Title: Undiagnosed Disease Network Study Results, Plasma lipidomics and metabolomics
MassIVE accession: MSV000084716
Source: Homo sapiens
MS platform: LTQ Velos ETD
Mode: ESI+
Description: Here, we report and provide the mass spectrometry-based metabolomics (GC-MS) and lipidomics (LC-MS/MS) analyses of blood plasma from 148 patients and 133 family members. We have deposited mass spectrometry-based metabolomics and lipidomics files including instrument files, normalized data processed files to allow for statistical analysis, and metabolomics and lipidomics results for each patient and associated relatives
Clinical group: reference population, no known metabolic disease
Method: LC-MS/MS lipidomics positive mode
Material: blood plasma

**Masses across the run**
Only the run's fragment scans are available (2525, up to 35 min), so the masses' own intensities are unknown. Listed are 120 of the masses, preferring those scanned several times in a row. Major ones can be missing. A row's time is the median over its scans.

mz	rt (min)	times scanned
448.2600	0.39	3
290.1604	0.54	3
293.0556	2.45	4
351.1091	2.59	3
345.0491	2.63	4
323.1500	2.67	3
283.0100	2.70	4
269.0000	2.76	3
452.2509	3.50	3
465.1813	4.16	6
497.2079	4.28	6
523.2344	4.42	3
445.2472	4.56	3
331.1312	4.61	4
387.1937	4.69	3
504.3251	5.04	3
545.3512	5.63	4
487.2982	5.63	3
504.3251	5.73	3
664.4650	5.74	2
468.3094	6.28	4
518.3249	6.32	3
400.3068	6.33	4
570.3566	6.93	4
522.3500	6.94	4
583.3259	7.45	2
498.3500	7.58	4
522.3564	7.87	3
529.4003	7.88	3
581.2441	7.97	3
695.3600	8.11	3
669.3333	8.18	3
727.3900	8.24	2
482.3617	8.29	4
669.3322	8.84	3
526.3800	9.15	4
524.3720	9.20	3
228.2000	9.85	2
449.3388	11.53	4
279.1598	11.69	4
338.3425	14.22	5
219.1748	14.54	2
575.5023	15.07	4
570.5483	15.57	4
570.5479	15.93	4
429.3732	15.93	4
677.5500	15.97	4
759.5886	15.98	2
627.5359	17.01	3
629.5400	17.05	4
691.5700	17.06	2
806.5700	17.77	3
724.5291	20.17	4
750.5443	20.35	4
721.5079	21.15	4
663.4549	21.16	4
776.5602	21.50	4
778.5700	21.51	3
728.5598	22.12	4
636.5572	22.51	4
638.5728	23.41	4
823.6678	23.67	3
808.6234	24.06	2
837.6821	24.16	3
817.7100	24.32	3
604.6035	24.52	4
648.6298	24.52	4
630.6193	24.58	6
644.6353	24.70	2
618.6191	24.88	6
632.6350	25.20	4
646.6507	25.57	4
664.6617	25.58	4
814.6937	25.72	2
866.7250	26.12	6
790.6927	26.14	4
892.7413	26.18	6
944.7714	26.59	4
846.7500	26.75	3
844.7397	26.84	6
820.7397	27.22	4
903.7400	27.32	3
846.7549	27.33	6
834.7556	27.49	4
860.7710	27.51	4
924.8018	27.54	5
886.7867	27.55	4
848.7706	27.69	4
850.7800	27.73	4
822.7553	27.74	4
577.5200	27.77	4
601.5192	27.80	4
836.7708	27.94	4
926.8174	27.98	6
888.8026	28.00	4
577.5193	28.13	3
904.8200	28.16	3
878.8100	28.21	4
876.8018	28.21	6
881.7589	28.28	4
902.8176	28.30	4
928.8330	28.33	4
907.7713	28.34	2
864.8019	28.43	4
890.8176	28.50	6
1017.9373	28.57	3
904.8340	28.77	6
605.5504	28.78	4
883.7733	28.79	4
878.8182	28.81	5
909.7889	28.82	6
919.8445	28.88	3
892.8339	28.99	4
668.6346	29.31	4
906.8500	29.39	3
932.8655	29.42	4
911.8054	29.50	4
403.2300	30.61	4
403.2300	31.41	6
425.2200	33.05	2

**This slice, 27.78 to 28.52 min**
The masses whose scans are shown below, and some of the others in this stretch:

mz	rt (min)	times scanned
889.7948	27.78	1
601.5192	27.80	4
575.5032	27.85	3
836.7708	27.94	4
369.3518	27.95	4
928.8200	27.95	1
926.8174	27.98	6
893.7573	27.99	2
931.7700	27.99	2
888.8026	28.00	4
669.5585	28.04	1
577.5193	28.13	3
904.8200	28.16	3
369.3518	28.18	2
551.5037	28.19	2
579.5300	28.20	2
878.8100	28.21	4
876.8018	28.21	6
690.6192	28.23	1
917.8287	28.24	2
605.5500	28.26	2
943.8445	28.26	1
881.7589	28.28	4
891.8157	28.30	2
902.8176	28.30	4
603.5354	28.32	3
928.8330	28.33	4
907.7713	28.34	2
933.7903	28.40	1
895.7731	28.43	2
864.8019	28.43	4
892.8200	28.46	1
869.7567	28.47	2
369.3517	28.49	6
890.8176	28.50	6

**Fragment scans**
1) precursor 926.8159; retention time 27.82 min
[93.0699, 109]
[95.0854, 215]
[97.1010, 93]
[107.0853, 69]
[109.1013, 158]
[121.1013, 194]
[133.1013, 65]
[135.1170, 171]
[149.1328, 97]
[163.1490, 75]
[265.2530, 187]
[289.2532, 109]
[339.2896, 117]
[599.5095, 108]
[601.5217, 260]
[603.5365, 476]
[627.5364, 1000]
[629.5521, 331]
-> Level 3: TG 56:5 | C59H104O6 | [M+NH4]+.
Fragment ions:
- 629.5521: C41H73O4+
- 627.5364: C41H71O4+
- 603.5365: C39H71O4+
- 601.5217: C39H69O4+
- 339.2896: C21H39O3+
- 289.2532: C20H33O+
- 265.2530: C18H33O+
- 163.1490: C12H19+
- 149.1328: C11H17+
- 135.1170: C10H15+
- 133.1013: C10H13+
- 121.1013: C9H13+
- 109.1013: C8H13+
- 107.0853: C8H11+
- 97.1010: C7H13+
- 95.0854: C7H11+
- 93.0699: C7H9+

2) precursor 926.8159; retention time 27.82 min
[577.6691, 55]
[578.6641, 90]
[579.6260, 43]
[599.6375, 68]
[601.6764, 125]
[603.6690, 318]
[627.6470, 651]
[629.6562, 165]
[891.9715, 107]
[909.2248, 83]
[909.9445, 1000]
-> Best ion formula, uncertain: C59H108NO6+.

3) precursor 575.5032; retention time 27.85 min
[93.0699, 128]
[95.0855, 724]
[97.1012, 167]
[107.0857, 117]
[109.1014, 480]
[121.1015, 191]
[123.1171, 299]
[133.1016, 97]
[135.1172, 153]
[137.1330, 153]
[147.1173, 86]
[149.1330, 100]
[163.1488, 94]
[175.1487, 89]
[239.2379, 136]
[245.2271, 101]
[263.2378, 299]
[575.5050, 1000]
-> The ion is C37H67O4+. Confidence 0.99. Class: Glycerolipids.
Fragment ions:
- 575.5050: C37H67O4+ (precursor)
- 263.2378: C18H31O+
- 245.2271: C18H29+
- 239.2379: C16H31O+
- 175.1487: C13H19+
- 163.1488: C12H19+
- 149.1330: C11H17+
- 147.1173: C11H15+
- 137.1330: C10H17+
- 135.1172: C10H15+
- 133.1016: C10H13+
- 123.1171: C9H15+
- 121.1015: C9H13+
- 109.1014: C8H13+
- 107.0857: C8H11+
- 97.1012: C7H13+
- 95.0855: C7H11+
- 93.0699: C7H9+

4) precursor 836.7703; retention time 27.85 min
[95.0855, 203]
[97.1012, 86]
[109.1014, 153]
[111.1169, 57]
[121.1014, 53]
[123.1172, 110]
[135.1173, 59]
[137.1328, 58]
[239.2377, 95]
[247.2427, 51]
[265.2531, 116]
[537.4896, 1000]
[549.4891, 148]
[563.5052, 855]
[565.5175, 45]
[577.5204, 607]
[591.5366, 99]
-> triacylglycerol; TG 49:1; C52H98O6; [M+NH4]+.
Fragment ions:
- 591.5366: C38H71O4+
- 577.5204: C37H69O4+
- 563.5052: C36H67O4+
- 549.4891: C35H65O4+
- 537.4896: C34H65O4+
- 265.2531: C18H33O+
- 247.2427: C18H31+
- 239.2377: C16H31O+
- 137.1328: C10H17+
- 135.1173: C10H15+
- 123.1172: C9H15+
- 121.1014: C9H13+
- 111.1169: C8H15+
- 109.1014: C8H13+
- 97.1012: C7H13+
- 95.0855: C7H11+

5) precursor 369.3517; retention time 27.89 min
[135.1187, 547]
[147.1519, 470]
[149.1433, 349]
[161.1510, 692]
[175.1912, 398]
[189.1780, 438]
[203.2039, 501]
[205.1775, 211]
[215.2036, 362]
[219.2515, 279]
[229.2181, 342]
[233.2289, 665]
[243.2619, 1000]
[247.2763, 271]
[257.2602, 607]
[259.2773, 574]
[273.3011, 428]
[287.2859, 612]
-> Best ion formula, uncertain: C27H45+. A better scan would help confirm this. Much of the strong signal is not assigned to this ion.

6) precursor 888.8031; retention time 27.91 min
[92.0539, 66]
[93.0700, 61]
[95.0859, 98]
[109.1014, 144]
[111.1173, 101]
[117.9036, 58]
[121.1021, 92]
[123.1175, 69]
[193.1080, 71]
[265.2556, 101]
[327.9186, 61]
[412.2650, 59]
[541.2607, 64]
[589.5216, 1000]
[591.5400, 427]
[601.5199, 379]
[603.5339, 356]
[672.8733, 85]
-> Lipid: TG 53:3 (C56H102O6, [M+NH4]+).
Fragment ions:
- 603.5339: C39H71O4+
- 601.5199: C39H69O4+
- 589.5216: C38H69O4+
- 193.1080: C8H17O5+
- 123.1175: C9H15+
- 121.1021: C9H13+
- 111.1173: C8H15+
- 109.1014: C8H13+
- 95.0859: C7H11+
- 93.0700: C7H9+

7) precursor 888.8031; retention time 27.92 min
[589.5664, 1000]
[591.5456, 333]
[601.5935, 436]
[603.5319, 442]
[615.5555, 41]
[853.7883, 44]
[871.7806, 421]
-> Best ion formula, uncertain: C56H106NO6+.

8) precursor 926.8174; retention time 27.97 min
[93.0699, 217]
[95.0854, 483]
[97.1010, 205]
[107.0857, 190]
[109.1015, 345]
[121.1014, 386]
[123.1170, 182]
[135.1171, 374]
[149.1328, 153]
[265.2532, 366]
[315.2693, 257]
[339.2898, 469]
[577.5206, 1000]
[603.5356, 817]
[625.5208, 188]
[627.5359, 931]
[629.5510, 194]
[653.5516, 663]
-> Lipid: TG 56:5 (C59H104O6, [M+NH4]+).
Fragment ions:
- 653.5516: C43H73O4+
- 629.5510: C41H73O4+
- 627.5359: C41H71O4+
- 625.5208: C41H69O4+
- 603.5356: C39H71O4+
- 577.5206: C37H69O4+
- 339.2898: C21H39O3+
- 315.2693: C22H35O+
- 265.2532: C18H33O+
- 149.1328: C11H17+
- 135.1171: C10H15+
- 123.1170: C9H15+
- 121.1014: C9H13+
- 109.1015: C8H13+
- 107.0857: C8H11+
- 97.1010: C7H13+
- 95.0854: C7H11+
- 93.0699: C7H9+

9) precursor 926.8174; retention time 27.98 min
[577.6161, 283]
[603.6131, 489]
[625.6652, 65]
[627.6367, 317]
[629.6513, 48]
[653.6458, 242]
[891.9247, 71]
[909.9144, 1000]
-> Best ion formula, uncertain: C59H108NO6+.

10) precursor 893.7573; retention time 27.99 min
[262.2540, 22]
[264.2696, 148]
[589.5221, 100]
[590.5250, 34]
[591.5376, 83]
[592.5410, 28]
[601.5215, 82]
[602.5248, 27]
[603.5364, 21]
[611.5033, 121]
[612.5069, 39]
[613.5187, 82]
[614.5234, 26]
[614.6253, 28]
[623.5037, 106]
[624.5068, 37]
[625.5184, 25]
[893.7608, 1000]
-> Appears at about the same time as scan 6, and together they fit one molecule, C56H102O6, as [M+NH4]+ there and [M+Na]+ here. That would make the ion C56H102NaO6+.
Fragment ions:
- 893.7608: C56H102NaO6+ (precursor)
- 623.5037: C39H68NaO4+
- 603.5364: C39H71O4+
- 601.5215: C39H69O4+
- 591.5376: C38H71O4+
- 589.5221: C38H69O4+

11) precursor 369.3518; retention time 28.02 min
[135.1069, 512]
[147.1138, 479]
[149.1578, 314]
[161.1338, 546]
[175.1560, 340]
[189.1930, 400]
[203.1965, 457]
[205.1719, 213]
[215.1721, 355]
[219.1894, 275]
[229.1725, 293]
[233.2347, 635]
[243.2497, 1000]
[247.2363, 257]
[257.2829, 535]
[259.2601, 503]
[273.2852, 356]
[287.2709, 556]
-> Best ion formula, uncertain: C27H45+. A better scan would help confirm this. Much of the strong signal is not assigned to this ion.

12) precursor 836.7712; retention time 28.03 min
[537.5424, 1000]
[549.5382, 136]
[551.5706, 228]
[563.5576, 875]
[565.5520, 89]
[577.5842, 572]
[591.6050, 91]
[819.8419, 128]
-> Best ion formula, uncertain: C52H102NO6+. A better scan would help confirm this.

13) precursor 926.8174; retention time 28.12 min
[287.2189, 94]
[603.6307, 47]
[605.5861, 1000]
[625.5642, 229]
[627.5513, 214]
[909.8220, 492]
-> Best ion formula, uncertain: C59H108NO6+. A better scan would help confirm this. Confidence 0.88.
Fragment ions:
- 605.5861: C40H77O3+

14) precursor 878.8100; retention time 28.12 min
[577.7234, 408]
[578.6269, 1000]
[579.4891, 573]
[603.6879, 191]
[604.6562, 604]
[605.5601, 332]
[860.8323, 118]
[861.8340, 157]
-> Best ion formula, uncertain: C55H106NO6+. The selected precursor is its M+2 isotope peak.

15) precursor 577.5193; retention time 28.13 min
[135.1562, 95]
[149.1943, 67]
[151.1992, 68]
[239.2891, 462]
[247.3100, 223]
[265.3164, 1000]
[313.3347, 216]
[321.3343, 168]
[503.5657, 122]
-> The ion is C37H69O4+. A better scan would help confirm this.

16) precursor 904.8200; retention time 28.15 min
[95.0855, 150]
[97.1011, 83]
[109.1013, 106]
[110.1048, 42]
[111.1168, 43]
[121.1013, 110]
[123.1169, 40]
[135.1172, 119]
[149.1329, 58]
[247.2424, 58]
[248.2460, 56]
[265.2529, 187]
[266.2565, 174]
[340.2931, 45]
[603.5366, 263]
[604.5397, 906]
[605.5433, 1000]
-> Best ion formula, uncertain: C56H107N2O6+. The selected precursor is its M+1 isotope peak. Confidence 0.75.

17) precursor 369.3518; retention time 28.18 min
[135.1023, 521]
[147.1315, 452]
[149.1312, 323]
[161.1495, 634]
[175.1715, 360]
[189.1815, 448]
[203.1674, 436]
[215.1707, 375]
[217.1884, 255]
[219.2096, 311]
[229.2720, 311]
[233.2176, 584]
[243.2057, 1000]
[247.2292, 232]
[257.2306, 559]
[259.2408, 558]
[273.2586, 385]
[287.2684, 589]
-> Best ion formula, uncertain: C27H45+. A better scan would help confirm this. Much of the strong signal is not assigned to this ion.

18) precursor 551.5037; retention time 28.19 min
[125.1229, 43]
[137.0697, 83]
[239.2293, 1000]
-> The ion is C35H67O4+. A better scan would help confirm this.

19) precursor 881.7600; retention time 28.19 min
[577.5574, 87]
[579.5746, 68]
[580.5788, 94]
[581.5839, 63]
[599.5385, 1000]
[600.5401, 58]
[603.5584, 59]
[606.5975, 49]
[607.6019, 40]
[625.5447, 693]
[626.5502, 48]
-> Likely formula C55H102O6 ([M+Na]+, ion C55H102NaO6+). Confidence 0.91. Class: Glycerolipids. A better scan would help confirm this.
Fragment ions:
- 607.6019: C40H79O3+
- 603.5584: C36H75O6+
- 599.5385: C38H72NaO3+
- 579.5746: C38H75O3+
- 577.5574: C38H73O3+

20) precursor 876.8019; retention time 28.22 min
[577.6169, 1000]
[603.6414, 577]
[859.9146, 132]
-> Elutes with scan 19, and the two masses fit one molecule, C55H102O6, as [M+Na]+ there and [M+NH4]+ here. That would make the ion C55H106NO6+.

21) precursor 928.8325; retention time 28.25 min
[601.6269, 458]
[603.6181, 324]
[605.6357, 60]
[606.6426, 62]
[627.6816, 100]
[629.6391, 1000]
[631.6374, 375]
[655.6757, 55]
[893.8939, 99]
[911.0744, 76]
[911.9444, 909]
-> Best ion formula, uncertain: C59H110NO6+. A better scan would help confirm this.

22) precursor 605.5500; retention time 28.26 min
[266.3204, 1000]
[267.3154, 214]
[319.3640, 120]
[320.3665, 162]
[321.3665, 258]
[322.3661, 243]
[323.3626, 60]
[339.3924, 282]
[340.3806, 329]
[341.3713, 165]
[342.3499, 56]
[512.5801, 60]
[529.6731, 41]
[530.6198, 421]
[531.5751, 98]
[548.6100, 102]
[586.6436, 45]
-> The ion is C39H73O4+. A better scan would help confirm this.

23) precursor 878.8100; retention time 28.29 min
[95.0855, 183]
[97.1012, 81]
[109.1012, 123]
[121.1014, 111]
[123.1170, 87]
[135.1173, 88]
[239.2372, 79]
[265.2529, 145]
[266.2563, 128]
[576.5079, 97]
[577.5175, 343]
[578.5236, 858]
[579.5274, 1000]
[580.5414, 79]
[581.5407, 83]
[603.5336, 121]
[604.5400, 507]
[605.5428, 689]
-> Best ion formula, uncertain: C55H106NO6+. The selected precursor is its M+2 isotope peak.

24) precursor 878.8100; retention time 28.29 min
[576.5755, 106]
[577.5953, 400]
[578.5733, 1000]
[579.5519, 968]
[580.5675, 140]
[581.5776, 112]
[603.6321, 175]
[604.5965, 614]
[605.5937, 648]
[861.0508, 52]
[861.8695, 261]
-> Best ion formula, uncertain: C55H106NO6+. The selected precursor is its M+2 isotope peak.

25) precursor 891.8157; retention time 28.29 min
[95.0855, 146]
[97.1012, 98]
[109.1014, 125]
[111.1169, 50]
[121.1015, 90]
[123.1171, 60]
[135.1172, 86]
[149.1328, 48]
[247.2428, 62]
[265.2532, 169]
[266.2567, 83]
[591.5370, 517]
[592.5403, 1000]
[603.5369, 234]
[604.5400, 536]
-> Small ions: 135.1172 C10H15+, 123.1171 C9H15+, 121.1015 C9H13+, 111.1169 C8H15+, 109.1014 C8H13+, 97.1012 C7H13+, 95.0855 C7H11+. No formula scored well. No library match.

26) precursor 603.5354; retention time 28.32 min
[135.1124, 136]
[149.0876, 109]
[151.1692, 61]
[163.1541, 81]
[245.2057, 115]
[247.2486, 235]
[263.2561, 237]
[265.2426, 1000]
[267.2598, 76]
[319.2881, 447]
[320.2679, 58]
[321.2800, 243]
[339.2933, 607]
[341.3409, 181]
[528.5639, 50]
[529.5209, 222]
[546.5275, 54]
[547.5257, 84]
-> Best ion formula, uncertain: C39H71O4+.

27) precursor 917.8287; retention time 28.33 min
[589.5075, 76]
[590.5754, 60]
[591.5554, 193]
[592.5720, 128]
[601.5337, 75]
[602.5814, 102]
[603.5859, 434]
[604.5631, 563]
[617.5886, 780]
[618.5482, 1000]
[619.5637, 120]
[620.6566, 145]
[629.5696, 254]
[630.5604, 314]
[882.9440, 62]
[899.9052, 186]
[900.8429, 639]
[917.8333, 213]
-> Best ion formula, uncertain: C57H109N2O6+. Another ion of the same compound would help confirm this. Confidence 0.69.
Fragment ions:
- 917.8333: C57H109N2O6+ (precursor)
- 630.5604: C41H74O4+•
- 619.5637: C35H75N2O6+
- 618.5482: C39H72NO4+
- 617.5886: C41H77O3+
- 603.5859: C39H75N2O2+
- 601.5337: C38H69N2O3+

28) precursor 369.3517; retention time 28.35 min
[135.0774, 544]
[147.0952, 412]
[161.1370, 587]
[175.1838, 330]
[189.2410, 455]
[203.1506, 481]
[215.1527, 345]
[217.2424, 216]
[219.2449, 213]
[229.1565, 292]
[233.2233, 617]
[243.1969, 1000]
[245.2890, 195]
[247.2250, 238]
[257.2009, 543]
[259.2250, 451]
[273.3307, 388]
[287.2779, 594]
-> Best ion formula, uncertain: C27H45+. A better scan would help confirm this. Much of the strong signal is not assigned to this ion.

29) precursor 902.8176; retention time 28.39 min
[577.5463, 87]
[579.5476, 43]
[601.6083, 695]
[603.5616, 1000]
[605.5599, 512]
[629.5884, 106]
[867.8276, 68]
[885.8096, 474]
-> Best ion formula, uncertain: C57H108NO6+.

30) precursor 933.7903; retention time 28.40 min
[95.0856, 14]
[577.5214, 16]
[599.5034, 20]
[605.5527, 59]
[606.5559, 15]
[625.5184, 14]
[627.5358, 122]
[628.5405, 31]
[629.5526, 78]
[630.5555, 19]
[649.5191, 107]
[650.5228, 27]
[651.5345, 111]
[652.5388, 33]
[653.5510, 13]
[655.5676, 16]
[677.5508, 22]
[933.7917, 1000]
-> Best ion formula, uncertain: C59H106NaO6+.
Fragment ions:
- 933.7917: C59H106NaO6+ (precursor)
- 677.5508: C43H74NaO4+
- 649.5191: C41H70NaO4+
- 629.5526: C41H73O4+
- 605.5527: C39H73O4+
- 577.5214: C37H69O4+
- 95.0856: C7H11+

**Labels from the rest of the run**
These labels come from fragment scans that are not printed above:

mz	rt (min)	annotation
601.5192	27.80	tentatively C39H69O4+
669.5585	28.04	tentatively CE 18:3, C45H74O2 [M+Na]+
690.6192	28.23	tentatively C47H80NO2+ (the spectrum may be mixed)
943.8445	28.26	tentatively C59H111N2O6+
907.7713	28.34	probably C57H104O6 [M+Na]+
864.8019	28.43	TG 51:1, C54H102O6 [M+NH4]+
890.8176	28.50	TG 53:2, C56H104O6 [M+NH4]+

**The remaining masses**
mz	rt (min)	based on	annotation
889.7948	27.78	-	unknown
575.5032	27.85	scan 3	C37H67O4+
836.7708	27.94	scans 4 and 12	TG 49:1, C52H98O6 [M+NH4]+
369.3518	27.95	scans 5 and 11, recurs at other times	tentatively C27H45+ (the spectrum may be mixed) (perhaps background, or a peak's tail)
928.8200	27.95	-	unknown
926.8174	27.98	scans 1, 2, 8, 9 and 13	TG 56:5, C59H104O6 [M+NH4]+
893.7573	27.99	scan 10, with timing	probably [M+Na]+ of the molecule that gives 888.8026 (TG 53:3)
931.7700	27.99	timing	probably [M+Na]+ of the molecule that gives 926.8174 (TG 56:5)
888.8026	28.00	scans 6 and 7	TG 53:3, C56H102O6 [M+NH4]+
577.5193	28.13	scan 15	probably C37H69O4+
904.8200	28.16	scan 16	perhaps an isotope peak of C56H107N2O6+
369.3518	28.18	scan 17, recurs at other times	tentatively C27H45+ (the spectrum may be mixed) (perhaps background, or a peak's tail)
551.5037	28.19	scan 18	probably C35H67O4+
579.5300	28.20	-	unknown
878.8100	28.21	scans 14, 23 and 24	perhaps an isotope peak of C55H106NO6+
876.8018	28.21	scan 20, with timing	probably [M+NH4]+ of the molecule that gives 881.7589 (C55H102O6)
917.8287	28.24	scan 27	tentatively C57H109N2O6+
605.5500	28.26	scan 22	probably C39H73O4+
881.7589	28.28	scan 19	probably C55H102O6 [M+Na]+
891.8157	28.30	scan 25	unknown
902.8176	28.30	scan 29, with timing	probably [M+NH4]+ of the molecule that gives 907.7713 (C57H104O6)
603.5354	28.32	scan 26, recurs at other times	tentatively C39H71O4+ (perhaps background, or a peak's tail)
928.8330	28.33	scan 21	tentatively C59H110NO6+
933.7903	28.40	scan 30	tentatively C59H106NaO6+
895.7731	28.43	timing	probably [M+Na]+ of the molecule that gives 890.8176 (TG 53:2)
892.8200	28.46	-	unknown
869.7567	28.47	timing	probably [M+Na]+ of the molecule that gives 864.8019 (TG 51:1)
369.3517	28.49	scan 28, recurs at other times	tentatively C27H45+ (the spectrum may be mixed) (perhaps background, or a peak's tail)

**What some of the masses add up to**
- At 27.98 min, 2 masses probably come from one molecule, TG 56:5 (C59H104O6): 926.8174 [M+NH4]+ and 931.7700 [M+Na]+.
- At 28.00 min, 2 masses probably come from one molecule, TG 53:3 (C56H102O6): 888.8026 [M+NH4]+ and 893.7573 [M+Na]+.
- At 28.28 min, 2 masses probably come from one molecule, C55H102O6: 881.7589 [M+Na]+ and 876.8018 [M+NH4]+.
- At 28.34 min, 2 masses probably come from one molecule, C57H104O6: 907.7713 [M+Na]+ and 902.8176 [M+NH4]+.
- At 28.43 min, 2 masses probably come from one molecule, TG 51:1 (C54H102O6): 864.8019 [M+NH4]+ and 869.7567 [M+Na]+.
- At 28.50 min, 2 masses probably come from one molecule, TG 53:2 (C56H104O6): 890.8176 [M+NH4]+ and 895.7731 [M+Na]+.